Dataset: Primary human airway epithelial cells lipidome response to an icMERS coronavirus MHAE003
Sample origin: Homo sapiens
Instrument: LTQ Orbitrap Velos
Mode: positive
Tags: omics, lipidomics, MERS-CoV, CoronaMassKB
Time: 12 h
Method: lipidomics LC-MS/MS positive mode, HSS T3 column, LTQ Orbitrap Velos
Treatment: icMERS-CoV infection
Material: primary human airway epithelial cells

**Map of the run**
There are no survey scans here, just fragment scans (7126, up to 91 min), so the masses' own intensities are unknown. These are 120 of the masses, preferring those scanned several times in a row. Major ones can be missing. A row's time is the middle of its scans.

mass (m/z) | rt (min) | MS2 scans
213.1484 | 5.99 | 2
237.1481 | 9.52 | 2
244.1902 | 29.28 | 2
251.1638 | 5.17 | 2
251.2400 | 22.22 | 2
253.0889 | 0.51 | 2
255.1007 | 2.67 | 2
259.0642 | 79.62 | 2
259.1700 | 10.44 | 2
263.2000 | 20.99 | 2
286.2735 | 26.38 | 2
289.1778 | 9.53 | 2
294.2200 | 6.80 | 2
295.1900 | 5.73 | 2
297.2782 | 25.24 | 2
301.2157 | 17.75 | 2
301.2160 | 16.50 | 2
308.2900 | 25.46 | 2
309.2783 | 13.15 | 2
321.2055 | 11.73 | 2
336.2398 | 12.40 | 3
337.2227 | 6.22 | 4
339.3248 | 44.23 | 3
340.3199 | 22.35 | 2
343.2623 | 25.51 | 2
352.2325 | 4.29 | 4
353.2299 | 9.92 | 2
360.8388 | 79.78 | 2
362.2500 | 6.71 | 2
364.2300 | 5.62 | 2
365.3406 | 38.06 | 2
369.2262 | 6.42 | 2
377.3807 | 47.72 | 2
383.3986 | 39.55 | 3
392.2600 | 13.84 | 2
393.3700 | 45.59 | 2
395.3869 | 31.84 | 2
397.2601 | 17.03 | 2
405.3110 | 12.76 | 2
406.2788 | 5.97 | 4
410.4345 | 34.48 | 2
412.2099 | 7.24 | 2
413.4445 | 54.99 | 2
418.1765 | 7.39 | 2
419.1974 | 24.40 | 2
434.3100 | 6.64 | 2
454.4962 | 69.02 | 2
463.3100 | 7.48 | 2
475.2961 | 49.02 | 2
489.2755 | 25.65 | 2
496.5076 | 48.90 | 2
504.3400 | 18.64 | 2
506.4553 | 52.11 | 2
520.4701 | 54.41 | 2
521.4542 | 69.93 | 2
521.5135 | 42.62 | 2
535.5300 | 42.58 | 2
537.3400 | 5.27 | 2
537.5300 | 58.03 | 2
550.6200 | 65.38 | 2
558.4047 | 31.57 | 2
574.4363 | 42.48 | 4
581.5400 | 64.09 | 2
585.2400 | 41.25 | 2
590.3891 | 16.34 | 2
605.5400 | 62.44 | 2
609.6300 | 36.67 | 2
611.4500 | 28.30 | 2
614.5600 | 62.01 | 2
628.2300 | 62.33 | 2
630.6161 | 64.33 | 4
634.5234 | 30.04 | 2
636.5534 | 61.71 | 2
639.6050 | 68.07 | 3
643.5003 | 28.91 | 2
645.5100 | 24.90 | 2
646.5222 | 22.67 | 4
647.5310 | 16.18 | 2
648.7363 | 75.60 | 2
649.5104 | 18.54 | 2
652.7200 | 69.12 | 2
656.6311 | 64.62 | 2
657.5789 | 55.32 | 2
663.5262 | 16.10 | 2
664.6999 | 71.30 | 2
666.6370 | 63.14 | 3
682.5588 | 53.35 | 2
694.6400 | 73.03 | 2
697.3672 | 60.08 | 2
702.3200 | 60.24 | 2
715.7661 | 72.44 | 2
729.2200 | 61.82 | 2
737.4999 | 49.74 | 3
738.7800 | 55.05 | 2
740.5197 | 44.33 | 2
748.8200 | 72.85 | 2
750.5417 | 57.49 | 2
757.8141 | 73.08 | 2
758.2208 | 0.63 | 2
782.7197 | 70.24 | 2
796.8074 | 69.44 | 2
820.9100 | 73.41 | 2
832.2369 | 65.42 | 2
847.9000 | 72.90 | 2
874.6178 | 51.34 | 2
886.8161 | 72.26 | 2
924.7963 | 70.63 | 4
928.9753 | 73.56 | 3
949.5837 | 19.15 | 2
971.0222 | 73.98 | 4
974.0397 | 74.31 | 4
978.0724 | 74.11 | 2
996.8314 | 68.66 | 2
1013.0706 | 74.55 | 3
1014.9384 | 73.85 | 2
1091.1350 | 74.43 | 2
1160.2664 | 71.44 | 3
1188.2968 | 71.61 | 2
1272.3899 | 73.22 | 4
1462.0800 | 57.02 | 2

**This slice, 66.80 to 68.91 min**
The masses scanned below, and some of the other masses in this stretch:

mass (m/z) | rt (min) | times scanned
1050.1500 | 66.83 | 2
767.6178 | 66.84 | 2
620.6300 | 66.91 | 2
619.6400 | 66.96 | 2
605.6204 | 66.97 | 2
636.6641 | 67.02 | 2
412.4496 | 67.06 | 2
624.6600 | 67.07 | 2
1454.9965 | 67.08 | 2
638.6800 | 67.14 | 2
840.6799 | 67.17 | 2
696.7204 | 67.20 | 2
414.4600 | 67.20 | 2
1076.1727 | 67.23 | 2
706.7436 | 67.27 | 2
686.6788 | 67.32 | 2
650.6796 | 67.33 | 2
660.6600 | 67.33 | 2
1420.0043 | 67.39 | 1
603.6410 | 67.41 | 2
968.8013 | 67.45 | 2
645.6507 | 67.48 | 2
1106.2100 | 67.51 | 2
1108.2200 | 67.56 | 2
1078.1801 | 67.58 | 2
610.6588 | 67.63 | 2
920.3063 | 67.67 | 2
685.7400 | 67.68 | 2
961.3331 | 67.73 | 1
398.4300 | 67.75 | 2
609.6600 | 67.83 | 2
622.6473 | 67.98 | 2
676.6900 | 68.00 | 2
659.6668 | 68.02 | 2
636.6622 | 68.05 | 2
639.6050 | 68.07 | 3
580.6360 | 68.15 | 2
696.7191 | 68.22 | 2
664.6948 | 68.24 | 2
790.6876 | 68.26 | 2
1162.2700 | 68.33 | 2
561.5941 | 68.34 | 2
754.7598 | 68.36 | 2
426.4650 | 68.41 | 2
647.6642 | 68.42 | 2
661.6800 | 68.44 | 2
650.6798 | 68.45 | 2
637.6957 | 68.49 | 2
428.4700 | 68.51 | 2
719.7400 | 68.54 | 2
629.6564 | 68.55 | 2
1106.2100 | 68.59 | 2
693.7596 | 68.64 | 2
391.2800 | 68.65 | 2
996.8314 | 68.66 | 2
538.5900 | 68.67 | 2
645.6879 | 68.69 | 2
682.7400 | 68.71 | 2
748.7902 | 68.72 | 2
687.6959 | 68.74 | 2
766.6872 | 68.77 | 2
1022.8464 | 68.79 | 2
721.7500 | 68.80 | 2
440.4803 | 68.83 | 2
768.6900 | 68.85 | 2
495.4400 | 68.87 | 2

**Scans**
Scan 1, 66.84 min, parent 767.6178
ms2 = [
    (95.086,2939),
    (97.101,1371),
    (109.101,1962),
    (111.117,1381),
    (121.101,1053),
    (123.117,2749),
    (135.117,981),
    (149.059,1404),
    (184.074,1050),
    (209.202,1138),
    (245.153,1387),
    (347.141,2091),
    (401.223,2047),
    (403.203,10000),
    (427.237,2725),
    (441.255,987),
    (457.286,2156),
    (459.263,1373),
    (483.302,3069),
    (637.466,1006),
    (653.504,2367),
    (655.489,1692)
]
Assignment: Low-mass fragments fit 135.117 C10H15+, 123.117 C9H15+, 121.101 C9H13+, 111.117 C8H15+, 109.101 C8H13+, 97.101 C7H13+, 95.086 C7H11+.

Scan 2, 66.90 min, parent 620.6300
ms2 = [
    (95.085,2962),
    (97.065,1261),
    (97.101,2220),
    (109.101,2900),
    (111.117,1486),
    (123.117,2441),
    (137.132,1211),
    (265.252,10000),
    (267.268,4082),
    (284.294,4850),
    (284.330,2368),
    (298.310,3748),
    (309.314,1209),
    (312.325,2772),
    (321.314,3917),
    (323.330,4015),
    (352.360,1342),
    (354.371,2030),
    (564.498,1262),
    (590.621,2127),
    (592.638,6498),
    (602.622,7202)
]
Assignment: Formula only (level 4): ion C41H82NO2+; adduct uncertain.
Peak assignments:
m/z 95.085 C7H11+
m/z 97.065 C6H9O+
m/z 97.101 C7H13+
m/z 109.101 C8H13+
m/z 111.117 C8H15+
m/z 123.117 C9H15+
m/z 137.132 C10H17+
m/z 265.252 C18H33O+
m/z 267.268 C18H35O+
m/z 284.294 C18H38NO+
m/z 284.330 C19H42N+
m/z 298.310 C19H40NO+
m/z 309.314 C21H41O+
m/z 312.325 C20H42NO+
m/z 321.314 C22H41O+
m/z 323.330 C22H43O+
m/z 354.371 C23H48NO+
m/z 590.621 C40H80NO+ (CH2O lost)
m/z 592.638 C40H82NO+ (CO lost)
m/z 602.622 C41H80NO+ (H2O lost)

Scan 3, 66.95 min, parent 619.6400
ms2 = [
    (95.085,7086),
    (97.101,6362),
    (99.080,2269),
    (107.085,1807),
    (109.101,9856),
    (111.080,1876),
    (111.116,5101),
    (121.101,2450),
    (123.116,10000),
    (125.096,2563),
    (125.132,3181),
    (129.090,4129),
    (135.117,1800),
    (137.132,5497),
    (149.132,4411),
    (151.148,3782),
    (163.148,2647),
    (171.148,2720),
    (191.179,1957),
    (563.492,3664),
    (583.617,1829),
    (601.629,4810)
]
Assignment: Ion C42H83O2+, likely [M+H]+ of C42H82O2; structure open.
Peak assignments:
m/z 95.085 C7H11+
m/z 97.101 C7H13+
m/z 99.080 C6H11O+
m/z 107.085 C8H11+
m/z 109.101 C8H13+
m/z 111.080 C7H11O+
m/z 111.116 C8H15+
m/z 121.101 C9H13+
m/z 123.116 C9H15+
m/z 125.096 C8H13O+
m/z 125.132 C9H17+
m/z 129.090 C7H13O2+
m/z 135.117 C10H15+
m/z 137.132 C10H17+
m/z 149.132 C11H17+
m/z 151.148 C11H19+
m/z 163.148 C12H19+
m/z 191.179 C14H23+
m/z 583.617 C42H79+ (2 H2O lost)
m/z 601.629 C42H81O+ (H2O lost)

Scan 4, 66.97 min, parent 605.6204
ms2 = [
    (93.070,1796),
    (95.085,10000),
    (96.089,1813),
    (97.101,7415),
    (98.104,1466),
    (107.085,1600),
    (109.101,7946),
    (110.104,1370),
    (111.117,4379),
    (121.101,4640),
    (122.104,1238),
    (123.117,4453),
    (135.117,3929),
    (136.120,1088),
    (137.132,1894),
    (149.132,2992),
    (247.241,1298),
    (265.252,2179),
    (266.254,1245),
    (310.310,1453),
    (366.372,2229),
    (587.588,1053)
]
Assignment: Tentative composition C41H81O2+. This ion alone may not settle the call.
Peak assignments:
m/z 93.070 C7H9+
m/z 95.085 C7H11+
m/z 97.101 C7H13+
m/z 107.085 C8H11+
m/z 109.101 C8H13+
m/z 111.117 C8H15+
m/z 121.101 C9H13+
m/z 123.117 C9H15+
m/z 135.117 C10H15+
m/z 137.132 C10H17+
m/z 149.132 C11H17+
m/z 247.241 C18H31+
m/z 265.252 C18H33O+

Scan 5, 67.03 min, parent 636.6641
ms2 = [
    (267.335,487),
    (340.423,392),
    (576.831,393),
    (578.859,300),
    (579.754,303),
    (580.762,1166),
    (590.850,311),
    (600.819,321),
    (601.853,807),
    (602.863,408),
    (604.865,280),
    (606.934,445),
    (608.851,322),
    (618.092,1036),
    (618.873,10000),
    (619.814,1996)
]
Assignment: The ion is C42H86NO2+. This scan alone may not settle the call.

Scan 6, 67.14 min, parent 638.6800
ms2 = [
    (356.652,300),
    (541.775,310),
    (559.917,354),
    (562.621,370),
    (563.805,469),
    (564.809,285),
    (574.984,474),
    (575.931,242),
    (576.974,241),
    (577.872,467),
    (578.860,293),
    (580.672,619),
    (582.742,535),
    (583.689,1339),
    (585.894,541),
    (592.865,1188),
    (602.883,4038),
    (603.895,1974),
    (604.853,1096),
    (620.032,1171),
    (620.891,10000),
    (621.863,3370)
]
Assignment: Tentative composition C42H88NO2+. This scan alone may not settle the call.

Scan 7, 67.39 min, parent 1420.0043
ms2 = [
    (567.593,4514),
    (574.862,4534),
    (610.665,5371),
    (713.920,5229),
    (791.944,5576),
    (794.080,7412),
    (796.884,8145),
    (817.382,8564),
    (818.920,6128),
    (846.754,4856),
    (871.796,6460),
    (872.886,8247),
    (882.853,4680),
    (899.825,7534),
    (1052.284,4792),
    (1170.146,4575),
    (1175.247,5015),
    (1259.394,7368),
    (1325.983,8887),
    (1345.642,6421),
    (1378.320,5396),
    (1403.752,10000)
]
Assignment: Tentative composition C77H146NO17P2+. The selected precursor is its M+1 isotope peak.

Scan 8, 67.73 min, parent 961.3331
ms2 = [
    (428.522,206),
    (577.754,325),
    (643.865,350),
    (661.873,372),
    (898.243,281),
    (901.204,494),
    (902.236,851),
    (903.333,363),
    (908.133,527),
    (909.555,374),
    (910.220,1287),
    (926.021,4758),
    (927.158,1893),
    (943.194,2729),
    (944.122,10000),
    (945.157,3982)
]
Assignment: Tentative composition C41H57N2O24+. This ion alone may not settle the call. Some main peaks are unassigned, so the spectrum may be mixed.

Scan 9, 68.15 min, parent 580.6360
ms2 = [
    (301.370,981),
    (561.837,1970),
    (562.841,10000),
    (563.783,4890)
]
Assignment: The ion is C39H82NO+. This scan alone may not settle the call.

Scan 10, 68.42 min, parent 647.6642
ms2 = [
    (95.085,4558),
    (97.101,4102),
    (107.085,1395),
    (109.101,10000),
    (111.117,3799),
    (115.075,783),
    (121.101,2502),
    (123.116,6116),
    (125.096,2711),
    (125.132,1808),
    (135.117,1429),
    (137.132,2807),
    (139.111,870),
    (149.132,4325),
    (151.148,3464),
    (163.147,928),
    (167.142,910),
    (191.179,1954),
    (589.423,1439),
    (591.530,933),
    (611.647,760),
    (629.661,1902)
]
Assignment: Ion C44H87O2+, likely [M+H]+ of C44H86O2; structure open.
Peak assignments:
m/z 95.085 C7H11+
m/z 97.101 C7H13+
m/z 107.085 C8H11+
m/z 109.101 C8H13+
m/z 111.117 C8H15+
m/z 115.075 C6H11O2+
m/z 121.101 C9H13+
m/z 123.116 C9H15+
m/z 125.096 C8H13O+
m/z 125.132 C9H17+
m/z 135.117 C10H15+
m/z 137.132 C10H17+
m/z 139.111 C9H15O+
m/z 149.132 C11H17+
m/z 151.148 C11H19+
m/z 163.147 C12H19+
m/z 167.142 C11H19O+
m/z 191.179 C14H23+
m/z 611.647 C44H83+ (2 H2O lost)
m/z 629.661 C44H85O+ (H2O lost)

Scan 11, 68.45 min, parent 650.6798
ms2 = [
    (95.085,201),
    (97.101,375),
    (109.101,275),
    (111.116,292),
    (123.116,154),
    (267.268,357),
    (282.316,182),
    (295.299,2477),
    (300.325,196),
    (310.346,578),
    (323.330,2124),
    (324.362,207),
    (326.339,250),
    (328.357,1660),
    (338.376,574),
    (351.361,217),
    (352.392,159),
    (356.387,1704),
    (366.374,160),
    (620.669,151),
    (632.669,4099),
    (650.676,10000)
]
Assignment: Tentative composition C43H88NO2+. This scan alone may not settle the call.
Peak assignments:
m/z 95.085 C7H11+
m/z 97.101 C7H13+
m/z 109.101 C8H13+
m/z 111.116 C8H15+
m/z 267.268 C18H35O+
m/z 282.316 C19H40N+
m/z 295.299 C20H39O+
m/z 300.325 C19H42NO+
m/z 310.346 C21H44N+
m/z 323.330 C22H43O+
m/z 324.362 C22H46N+
m/z 326.339 C21H44NO+
m/z 328.357 C21H46NO+
m/z 338.376 C23H48N+
m/z 351.361 C24H47O+
m/z 356.387 C23H50NO+
m/z 632.669 C43H86NO+ (H2O lost)
m/z 650.676 C43H88NO2+ precursor

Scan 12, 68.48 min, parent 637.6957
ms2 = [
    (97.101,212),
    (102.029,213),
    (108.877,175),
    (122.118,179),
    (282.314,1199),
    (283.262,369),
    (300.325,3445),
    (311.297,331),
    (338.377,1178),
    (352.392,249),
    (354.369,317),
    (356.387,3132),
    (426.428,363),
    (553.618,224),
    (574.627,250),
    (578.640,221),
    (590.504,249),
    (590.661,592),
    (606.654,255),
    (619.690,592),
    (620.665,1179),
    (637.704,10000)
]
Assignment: Formula candidates: C42H89N2O+ 0.24. Low-mass fragments fit 97.101 C7H13+.

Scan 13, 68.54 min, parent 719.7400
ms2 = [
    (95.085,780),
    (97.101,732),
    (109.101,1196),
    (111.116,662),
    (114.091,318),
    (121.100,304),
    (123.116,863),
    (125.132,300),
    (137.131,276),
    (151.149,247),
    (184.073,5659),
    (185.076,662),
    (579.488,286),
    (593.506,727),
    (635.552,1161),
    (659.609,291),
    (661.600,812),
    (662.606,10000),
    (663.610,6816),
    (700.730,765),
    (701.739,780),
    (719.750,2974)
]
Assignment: Low-mass fragments fit 123.116 C9H15+, 111.116 C8H15+, 109.101 C8H13+, 97.101 C7H13+, 95.085 C7H11+.

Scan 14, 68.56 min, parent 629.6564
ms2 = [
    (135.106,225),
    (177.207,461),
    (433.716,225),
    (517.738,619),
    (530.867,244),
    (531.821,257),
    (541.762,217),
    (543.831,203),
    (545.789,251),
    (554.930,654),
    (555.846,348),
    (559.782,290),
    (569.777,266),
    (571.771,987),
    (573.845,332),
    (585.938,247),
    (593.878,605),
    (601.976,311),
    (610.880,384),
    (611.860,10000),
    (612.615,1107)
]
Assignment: Tentative composition C44H85O+. This scan alone may not settle the call.

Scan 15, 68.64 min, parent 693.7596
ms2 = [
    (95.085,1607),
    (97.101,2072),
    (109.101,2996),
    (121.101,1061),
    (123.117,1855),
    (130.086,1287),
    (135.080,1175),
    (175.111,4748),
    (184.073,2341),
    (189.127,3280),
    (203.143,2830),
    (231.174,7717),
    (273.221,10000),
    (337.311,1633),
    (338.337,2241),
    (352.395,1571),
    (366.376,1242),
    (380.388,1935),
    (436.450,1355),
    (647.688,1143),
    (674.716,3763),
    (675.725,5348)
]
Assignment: Low-mass fragments fit 123.117 C9H15+, 121.101 C9H13+, 109.101 C8H13+, 97.101 C7H13+, 95.085 C7H11+.

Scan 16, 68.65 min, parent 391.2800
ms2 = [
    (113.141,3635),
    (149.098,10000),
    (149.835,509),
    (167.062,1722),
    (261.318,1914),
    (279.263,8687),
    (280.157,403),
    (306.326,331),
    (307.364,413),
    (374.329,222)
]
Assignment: Tentative composition C24H39O4+. Some main peaks are unassigned, so the spectrum may be mixed.

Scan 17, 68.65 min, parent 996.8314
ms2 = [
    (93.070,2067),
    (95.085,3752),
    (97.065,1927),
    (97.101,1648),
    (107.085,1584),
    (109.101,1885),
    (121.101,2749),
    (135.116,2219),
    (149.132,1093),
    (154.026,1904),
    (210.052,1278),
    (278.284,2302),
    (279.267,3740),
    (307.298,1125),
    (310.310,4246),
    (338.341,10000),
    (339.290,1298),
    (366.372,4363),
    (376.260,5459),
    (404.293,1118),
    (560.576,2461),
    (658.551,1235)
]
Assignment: Ion C59H115NO8P+, likely [M+H]+ of C59H114NO8P; structure open.
Peak assignments:
m/z 93.070 C7H9+
m/z 95.085 C7H11+
m/z 97.065 C6H9O+
m/z 97.101 C7H13+
m/z 107.085 C8H11+
m/z 109.101 C8H13+
m/z 121.101 C9H13+
m/z 135.116 C10H15+
m/z 149.132 C11H17+
m/z 154.026 C3H9NO4P+
m/z 210.052 C6H13NO5P+
m/z 278.284 C19H36N+
m/z 279.267 C19H35O+
m/z 307.298 C21H39O+
m/z 310.310 C20H40NO+
m/z 338.341 C22H44NO+
m/z 339.290 C21H39O3+
m/z 366.372 C24H48NO+
m/z 560.576 C38H74NO+
m/z 658.551 C38H77NO5P+
Structure candidates for C59H114NO8P [M+H]+, most likely first:
CCCCCCCCC=CCCCCCCCC(=O)OC(COC=CCCCCCCCCCCCCCCCC)COP(=O)(O)OCCNC(=O)CCCCCCCCCCCCCCCCC, p=0.21
something else, p=0.79

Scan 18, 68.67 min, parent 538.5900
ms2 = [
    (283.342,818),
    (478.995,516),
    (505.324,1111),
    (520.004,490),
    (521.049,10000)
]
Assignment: Tentative composition C36H76NO+.

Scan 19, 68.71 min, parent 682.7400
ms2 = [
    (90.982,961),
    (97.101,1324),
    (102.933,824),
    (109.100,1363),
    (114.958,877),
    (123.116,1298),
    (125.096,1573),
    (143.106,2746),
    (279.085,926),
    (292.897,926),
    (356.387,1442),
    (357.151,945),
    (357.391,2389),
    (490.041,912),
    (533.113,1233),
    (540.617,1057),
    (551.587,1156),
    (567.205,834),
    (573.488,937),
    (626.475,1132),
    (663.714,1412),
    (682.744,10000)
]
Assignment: Likely inorganic or metal-containing ion. This scan alone may not settle the call.

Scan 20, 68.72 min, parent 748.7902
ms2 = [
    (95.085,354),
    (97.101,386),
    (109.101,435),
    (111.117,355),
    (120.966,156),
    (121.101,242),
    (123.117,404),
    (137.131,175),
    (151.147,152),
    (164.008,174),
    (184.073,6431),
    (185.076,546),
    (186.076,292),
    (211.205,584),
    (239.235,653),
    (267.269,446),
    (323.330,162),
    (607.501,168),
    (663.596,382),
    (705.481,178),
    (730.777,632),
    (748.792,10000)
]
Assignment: Low-mass fragments fit 123.117 C9H15+, 111.117 C8H15+, 109.101 C8H13+, 97.101 C7H13+, 95.085 C7H11+.

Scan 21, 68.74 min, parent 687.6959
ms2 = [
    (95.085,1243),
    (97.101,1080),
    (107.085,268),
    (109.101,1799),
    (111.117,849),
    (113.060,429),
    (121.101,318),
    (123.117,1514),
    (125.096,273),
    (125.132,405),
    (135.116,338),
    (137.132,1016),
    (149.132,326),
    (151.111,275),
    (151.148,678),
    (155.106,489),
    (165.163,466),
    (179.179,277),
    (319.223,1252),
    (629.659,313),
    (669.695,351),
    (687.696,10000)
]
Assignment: Low-mass fragments fit 165.163 C12H21+, 151.148 C11H19+, 149.132 C11H17+, 137.132 C10H17+, 135.116 C10H15+, 125.132 C9H17+, 123.117 C9H15+, 121.101 C9H13+, 111.117 C8H15+, 109.101 C8H13+, 107.085 C8H11+, 97.101 C7H13+, 95.085 C7H11+.

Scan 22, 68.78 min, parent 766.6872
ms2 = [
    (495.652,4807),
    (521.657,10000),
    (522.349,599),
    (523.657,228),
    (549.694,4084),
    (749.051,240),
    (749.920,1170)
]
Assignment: The ion is C47H92NO6+. This scan alone may not settle the call.

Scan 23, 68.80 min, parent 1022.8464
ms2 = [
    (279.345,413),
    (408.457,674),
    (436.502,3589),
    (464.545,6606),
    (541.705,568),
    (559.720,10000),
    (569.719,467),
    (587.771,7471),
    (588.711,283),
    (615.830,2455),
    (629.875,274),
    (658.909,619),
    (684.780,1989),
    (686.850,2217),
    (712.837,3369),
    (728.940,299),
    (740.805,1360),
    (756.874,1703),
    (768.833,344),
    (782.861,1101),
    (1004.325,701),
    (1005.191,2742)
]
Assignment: Tentative composition C68H112NO5+. This ion alone may not settle the call.

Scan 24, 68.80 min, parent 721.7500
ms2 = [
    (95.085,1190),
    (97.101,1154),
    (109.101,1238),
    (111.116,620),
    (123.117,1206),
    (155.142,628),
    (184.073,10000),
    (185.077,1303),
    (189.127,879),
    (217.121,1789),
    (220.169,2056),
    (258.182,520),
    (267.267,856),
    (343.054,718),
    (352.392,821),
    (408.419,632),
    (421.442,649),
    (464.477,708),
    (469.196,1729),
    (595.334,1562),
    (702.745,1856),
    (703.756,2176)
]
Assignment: Low-mass fragments fit 123.117 C9H15+, 111.116 C8H15+, 109.101 C8H13+, 97.101 C7H13+, 95.085 C7H11+.

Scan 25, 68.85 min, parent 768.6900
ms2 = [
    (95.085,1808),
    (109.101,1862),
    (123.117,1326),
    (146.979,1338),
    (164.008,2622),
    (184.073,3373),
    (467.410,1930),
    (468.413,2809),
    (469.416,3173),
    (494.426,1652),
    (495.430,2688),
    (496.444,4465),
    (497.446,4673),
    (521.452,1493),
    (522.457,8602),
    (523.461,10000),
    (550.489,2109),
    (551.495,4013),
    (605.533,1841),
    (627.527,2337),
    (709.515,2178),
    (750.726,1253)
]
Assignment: Low-mass fragments fit 123.117 C9H15+, 109.101 C8H13+, 95.085 C7H11+.

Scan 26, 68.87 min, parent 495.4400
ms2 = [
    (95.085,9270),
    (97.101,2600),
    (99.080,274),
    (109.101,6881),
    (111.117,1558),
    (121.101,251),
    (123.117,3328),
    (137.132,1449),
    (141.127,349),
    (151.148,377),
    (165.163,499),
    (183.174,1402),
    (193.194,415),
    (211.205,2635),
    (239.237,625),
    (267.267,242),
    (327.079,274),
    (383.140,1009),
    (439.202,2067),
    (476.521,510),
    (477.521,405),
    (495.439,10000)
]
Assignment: Tentative composition C31H59O4+.
Peak assignments:
m/z 95.085 C7H11+
m/z 97.101 C7H13+
m/z 109.101 C8H13+
m/z 111.117 C8H15+
m/z 123.117 C9H15+
m/z 137.132 C10H17+
m/z 151.148 C11H19+
m/z 165.163 C12H21+
m/z 183.174 C12H23O+
m/z 193.194 C14H25+
m/z 211.205 C14H27O+
m/z 239.237 C16H31O+
m/z 495.439 C31H59O4+ precursor

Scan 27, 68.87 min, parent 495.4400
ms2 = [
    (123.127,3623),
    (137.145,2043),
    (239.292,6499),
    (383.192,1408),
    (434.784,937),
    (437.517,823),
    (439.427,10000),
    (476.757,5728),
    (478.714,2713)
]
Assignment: The ion is C31H59O4+. This scan alone may not settle the call.

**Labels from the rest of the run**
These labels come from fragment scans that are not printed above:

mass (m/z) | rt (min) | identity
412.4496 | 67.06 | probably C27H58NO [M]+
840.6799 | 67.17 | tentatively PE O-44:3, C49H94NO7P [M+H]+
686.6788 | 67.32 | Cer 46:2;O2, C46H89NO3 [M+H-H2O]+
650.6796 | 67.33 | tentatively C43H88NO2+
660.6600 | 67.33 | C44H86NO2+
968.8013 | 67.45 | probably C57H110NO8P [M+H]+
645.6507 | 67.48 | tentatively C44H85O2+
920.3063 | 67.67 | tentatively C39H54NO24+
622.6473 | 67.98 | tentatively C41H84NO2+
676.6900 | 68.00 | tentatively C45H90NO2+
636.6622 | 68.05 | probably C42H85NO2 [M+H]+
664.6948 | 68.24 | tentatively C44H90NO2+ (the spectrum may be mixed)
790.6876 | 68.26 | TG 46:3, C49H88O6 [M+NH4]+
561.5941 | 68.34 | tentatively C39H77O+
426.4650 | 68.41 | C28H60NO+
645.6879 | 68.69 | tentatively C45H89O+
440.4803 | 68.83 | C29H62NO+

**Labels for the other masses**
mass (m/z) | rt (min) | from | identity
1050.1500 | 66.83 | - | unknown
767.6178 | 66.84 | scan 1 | unknown
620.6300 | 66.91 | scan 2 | C41H82NO2+
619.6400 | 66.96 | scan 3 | probably C42H82O2 [M+H]+
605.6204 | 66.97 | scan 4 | tentatively C41H81O2+
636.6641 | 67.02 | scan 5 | probably C42H86NO2+
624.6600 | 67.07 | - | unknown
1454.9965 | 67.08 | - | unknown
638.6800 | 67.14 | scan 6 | tentatively C42H88NO2+
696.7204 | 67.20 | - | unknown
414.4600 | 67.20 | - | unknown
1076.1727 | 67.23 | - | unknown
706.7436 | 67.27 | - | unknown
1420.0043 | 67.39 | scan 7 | perhaps an isotope peak of C77H146NO17P2+
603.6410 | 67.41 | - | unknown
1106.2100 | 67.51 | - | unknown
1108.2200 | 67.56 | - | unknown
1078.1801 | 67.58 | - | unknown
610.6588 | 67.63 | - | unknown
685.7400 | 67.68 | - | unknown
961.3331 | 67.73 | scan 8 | tentatively C41H57N2O24+ (the spectrum may be mixed)
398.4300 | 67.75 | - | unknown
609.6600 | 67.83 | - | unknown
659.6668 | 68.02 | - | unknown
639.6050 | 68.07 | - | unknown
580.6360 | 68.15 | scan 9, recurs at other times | probably C39H82NO+ (perhaps background, or a peak's tail)
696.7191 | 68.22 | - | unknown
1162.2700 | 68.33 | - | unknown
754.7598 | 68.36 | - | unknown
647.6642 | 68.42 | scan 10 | probably C44H86O2 [M+H]+
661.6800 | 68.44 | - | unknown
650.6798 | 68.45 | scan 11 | tentatively C43H88NO2+
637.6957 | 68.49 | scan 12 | unknown
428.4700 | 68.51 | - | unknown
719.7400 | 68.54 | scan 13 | unknown
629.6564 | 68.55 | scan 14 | tentatively C44H85O+
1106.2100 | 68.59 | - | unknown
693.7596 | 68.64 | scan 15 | unknown
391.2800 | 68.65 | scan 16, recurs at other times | tentatively C24H39O4+ (the spectrum may be mixed) (perhaps background, or a peak's tail)
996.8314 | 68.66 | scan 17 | probably C59H114NO8P [M+H]+
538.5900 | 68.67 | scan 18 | tentatively C36H76NO+
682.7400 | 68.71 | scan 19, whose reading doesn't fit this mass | unknown
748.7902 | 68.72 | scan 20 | unknown
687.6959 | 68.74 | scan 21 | unknown
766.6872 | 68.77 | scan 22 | probably C47H92NO6+
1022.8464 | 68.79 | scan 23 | tentatively C68H112NO5+
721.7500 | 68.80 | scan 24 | unknown
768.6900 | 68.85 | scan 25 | unknown
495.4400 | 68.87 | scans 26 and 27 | tentatively C31H59O4+